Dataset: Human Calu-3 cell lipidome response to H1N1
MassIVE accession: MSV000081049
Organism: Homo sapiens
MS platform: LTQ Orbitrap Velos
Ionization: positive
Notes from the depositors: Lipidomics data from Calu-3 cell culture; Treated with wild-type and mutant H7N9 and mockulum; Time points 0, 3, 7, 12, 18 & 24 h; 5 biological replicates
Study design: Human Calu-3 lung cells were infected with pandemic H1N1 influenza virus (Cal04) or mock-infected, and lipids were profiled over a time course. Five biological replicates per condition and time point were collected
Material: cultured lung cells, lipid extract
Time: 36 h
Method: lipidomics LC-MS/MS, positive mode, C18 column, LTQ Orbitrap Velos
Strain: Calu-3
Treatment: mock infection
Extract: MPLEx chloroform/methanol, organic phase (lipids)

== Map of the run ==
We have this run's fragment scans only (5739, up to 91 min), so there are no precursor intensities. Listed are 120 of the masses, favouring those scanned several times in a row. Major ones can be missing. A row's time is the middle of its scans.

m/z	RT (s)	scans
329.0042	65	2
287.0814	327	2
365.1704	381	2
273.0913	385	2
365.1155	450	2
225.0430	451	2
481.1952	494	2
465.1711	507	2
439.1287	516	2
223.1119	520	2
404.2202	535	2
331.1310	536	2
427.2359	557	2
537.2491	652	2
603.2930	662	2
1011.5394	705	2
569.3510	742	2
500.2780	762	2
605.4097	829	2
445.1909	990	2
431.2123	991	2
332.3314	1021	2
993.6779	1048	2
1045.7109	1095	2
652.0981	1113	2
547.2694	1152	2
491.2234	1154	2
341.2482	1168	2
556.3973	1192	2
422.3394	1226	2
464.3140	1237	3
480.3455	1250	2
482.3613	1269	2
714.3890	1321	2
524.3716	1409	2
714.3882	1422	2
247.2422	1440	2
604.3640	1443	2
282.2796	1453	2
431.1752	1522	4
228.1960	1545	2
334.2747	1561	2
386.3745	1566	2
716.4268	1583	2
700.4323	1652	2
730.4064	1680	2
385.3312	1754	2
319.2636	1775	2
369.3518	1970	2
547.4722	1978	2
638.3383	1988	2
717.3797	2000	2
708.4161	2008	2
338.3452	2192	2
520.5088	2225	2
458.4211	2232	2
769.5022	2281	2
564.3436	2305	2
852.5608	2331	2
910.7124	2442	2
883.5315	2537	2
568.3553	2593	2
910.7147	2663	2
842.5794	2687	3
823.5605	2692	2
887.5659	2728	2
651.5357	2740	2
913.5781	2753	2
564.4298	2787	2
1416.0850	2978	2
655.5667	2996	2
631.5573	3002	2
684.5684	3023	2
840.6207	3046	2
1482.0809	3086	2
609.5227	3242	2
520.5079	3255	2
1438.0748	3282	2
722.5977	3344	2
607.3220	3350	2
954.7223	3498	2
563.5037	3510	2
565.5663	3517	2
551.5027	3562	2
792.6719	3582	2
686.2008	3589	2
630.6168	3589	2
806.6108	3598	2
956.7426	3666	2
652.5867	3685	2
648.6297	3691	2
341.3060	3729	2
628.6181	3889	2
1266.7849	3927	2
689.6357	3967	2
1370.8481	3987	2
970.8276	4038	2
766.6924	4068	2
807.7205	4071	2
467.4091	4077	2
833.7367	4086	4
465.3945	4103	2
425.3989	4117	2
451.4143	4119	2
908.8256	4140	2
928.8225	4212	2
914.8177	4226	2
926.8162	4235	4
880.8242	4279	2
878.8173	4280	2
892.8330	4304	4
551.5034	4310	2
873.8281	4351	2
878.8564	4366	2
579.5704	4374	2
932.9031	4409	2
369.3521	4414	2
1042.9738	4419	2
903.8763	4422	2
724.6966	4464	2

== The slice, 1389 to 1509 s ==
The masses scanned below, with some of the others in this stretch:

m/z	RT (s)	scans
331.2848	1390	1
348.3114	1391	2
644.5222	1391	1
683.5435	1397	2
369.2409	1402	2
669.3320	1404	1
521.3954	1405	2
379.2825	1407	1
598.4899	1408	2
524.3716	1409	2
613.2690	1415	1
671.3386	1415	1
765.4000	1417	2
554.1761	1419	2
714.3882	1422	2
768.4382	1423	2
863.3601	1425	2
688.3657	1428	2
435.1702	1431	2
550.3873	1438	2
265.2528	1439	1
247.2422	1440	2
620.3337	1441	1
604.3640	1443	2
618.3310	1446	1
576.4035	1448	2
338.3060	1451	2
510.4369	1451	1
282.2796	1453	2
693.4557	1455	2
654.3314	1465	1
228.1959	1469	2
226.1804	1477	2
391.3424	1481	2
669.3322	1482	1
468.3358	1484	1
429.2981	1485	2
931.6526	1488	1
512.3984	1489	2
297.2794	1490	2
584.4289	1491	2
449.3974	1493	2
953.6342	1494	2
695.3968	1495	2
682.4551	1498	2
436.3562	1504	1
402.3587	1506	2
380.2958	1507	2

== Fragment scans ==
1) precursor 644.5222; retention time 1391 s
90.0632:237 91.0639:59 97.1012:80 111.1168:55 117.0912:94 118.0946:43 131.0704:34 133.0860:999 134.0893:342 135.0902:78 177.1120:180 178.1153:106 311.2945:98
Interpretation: Ion formula probably C33H72NO10+. The selected precursor is its M+2 isotope peak.

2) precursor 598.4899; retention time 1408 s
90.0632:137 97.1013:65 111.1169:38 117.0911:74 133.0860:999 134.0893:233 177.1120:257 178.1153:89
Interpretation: Likely formula C31H64O9 ([M+NH4]+, ion C31H68NO9+). Class: Organooxygen compounds.
Candidates for C31H64O9 [M+NH4]+, with the chance of each: CCCCCCCCCCCCCCCOCCOCCOCCOCCOCCOCCOCCOCCO 46%; CC(C)CCCC(C)CCCC(C)CCOCCOCCOCCOCCOCCOCCOCCOCCO 5%; something else 49%

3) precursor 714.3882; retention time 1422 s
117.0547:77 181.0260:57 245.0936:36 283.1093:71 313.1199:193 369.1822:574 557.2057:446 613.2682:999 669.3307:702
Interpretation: Neutral losses: C2H7N to 669.3307. By mass alone: 117.0547 C5H9O3+. Formula candidates: C30H61NNaO16+, score 0.16.

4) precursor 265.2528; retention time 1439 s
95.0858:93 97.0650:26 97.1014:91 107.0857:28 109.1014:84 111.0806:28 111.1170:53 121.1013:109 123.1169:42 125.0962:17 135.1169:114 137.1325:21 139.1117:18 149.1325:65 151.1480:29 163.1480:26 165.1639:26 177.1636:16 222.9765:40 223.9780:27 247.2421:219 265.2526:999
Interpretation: The ion is C18H33O+. Class: Fatty Acyls.

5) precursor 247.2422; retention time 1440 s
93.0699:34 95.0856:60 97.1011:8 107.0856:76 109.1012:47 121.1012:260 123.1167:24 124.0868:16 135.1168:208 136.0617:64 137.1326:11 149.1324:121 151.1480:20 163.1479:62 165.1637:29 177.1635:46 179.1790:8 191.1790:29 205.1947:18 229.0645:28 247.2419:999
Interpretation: The ion is C18H31+.

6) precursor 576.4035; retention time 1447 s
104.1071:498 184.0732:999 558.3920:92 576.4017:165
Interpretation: [M+H]+ of LPC 22:2, C30H58NO7P (rule-based lipid annotation).

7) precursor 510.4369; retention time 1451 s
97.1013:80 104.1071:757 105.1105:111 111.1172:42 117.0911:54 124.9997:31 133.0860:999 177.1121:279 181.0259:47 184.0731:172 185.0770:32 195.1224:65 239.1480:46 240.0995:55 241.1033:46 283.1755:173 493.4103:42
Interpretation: The ion is C27H60NO7+.

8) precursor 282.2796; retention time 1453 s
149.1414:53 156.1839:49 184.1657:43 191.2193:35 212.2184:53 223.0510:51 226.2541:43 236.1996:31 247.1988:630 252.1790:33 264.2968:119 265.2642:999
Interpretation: Ion formula probably C18H36NO+. Some main peaks are unassigned, so the spectrum may be mixed.

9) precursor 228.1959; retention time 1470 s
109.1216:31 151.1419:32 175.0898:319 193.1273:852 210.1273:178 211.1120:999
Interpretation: Ion formula probably C13H26NO2+. A better scan would help confirm this. Some main peaks are unassigned, so the spectrum may be mixed.

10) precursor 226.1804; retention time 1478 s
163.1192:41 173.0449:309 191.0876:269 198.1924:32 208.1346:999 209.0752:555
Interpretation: Ion formula probably C13H24NO2+. A better scan would help confirm this. Some main peaks are unassigned, so the spectrum may be mixed.

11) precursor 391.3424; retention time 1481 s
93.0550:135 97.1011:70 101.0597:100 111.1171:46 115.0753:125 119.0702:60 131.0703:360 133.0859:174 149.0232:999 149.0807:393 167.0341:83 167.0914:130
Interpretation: Likely formula C22H46O5 ([M+H]+, ion C22H47O5+).
Candidates for C22H46O5 [M+H]+, with the chance of each: CC(C)CCCC(C)CCCC(C)CCCOCC(O)COCC(O)CO 28%; 3-(3-hexadecoxy-2-hydroxypropoxy)propane-1,2-diol, CCCCCCCCCCCCCCCCOCC(O)COCC(O)CO 13%; CCCCC(CC)COCC(O)COCC(O)COCC(CC)CCCC 7%; something else 52%

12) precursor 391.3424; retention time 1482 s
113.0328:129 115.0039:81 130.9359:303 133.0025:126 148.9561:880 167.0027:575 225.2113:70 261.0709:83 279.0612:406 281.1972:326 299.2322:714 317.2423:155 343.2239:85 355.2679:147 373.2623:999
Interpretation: The ion is C22H47O5+. A better scan would help confirm this. Some main peaks are unassigned, so the spectrum may be mixed.

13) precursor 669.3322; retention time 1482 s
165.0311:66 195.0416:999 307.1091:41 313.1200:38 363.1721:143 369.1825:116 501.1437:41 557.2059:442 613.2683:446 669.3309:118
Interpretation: Neutral losses: C4H8 to 613.2683. Formula candidates: C34H55O9P2+, score 0.26; C41H46N2NaO5+, score 0.19.

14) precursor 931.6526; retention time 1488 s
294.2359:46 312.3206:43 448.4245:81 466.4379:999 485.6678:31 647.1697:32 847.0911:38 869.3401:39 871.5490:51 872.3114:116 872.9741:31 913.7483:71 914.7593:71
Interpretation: Probably LPE O-18:1, C23H48NO6P, as [2M+H]+. Another ion of the same compound would help confirm this.

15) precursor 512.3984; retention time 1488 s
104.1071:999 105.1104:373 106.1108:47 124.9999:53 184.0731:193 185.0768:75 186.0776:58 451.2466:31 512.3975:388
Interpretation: Ion formula probably C26H57NO6P+. The selected precursor is its M+2 isotope peak.

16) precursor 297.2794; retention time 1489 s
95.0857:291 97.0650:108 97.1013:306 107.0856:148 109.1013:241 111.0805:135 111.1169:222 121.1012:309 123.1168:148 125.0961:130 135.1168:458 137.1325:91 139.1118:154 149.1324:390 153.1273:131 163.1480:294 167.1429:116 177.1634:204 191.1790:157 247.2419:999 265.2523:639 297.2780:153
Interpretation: Neutral losses: CH4O to 265.2523. Likely formula C19H36O2 ([M+H]+, ion C19H37O2+).

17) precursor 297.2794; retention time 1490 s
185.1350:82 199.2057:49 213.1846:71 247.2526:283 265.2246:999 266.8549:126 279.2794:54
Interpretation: The ion is C19H37O2+. A better scan would help confirm this. Some main peaks are unassigned, so the spectrum may be mixed.

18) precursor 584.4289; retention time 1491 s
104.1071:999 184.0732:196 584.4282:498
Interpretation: By mass alone: 104.1071 C5H14NO+. Often a marker: 104.1071 (choline); isomers are possible. Formula candidates: C29H63NO8P+, score 0.50.

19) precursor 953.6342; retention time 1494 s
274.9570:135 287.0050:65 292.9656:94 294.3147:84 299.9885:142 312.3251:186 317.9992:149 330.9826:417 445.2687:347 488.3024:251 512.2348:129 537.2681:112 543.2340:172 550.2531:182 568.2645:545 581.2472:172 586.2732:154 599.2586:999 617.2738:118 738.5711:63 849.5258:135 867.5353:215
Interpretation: Tentatively the lipid LPE O-18:1 (C23H48NO6P, [2M+Na]+). Another ion of the same compound would help confirm this.

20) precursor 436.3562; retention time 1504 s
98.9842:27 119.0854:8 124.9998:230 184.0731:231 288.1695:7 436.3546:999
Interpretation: Likely formula C23H50NO4P ([M+H]+, ion C23H51NO4P+).
Candidates, with the chance of each: 2-[hydroxy(octadecoxy)phosphoryl]oxyethyl-trimethylazanium, CCCCCCCCCCCCCCCCCCOP(=O)([O-])OCC[N+](C)(C)C as [M+H]+ 48%; CCCCCCCCCCCCCCCCC(C)OP(=O)(O)OCC[N+](C)(C)C as [M+H]+ 5%; something else 47%

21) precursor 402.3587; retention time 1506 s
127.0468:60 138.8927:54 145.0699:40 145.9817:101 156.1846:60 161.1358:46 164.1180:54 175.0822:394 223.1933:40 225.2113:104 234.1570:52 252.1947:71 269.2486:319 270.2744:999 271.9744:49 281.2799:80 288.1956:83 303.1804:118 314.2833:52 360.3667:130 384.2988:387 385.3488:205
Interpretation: The ion is C23H48NO4+. A better scan would help confirm this.

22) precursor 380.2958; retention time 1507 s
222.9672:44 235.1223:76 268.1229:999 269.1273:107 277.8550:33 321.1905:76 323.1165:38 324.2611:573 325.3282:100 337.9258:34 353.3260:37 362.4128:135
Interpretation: The ion is C26H38NO+. A better scan would help confirm this.

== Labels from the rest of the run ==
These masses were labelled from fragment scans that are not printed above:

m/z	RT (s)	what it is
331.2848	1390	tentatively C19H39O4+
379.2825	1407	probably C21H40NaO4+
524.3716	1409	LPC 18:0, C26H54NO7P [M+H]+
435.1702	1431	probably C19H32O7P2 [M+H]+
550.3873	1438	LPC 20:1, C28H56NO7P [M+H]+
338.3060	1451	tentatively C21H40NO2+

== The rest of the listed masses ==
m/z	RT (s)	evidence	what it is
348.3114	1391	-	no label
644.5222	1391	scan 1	perhaps an isotope peak of C33H72NO10+
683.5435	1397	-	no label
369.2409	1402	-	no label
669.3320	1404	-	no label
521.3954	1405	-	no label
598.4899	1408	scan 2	probably C31H64O9 [M+NH4]+
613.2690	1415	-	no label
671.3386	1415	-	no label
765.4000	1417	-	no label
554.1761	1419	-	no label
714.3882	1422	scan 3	no label
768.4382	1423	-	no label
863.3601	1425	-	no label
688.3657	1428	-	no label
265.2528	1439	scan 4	C18H33O+
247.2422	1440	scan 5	C18H31+
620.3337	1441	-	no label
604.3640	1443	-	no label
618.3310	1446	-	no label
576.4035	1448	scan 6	LPC 22:2, C30H58NO7P [M+H]+
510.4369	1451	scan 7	C27H60NO7+
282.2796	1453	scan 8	tentatively C18H36NO+ (the spectrum may be mixed)
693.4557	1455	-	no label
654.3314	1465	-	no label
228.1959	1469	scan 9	tentatively C13H26NO2+ (the spectrum may be mixed)
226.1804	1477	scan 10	tentatively C13H24NO2+ (the spectrum may be mixed)
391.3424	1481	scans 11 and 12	probably C22H46O5 [M+H]+
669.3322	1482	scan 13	no label
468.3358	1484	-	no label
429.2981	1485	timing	probably [M+K]+ of the molecule that gives 391.3424 (C22H46O5)
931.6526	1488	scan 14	likely LPE O-18:1, C23H48NO6P [2M+H]+
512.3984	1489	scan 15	perhaps an isotope peak of C26H57NO6P+
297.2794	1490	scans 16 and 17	probably C19H36O2 [M+H]+
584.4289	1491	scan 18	no label
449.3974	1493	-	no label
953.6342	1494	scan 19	tentatively LPE O-18:1, C23H48NO6P [2M+Na]+
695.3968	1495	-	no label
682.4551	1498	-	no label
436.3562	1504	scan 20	probably C23H50NO4P [M+H]+
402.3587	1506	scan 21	probably C23H48NO4+
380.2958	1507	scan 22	probably C26H38NO+

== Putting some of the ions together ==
- At 1481 s, 2 masses probably come from one molecule, C22H46O5: 391.3424 [M+H]+ and 429.2981 [M+K]+.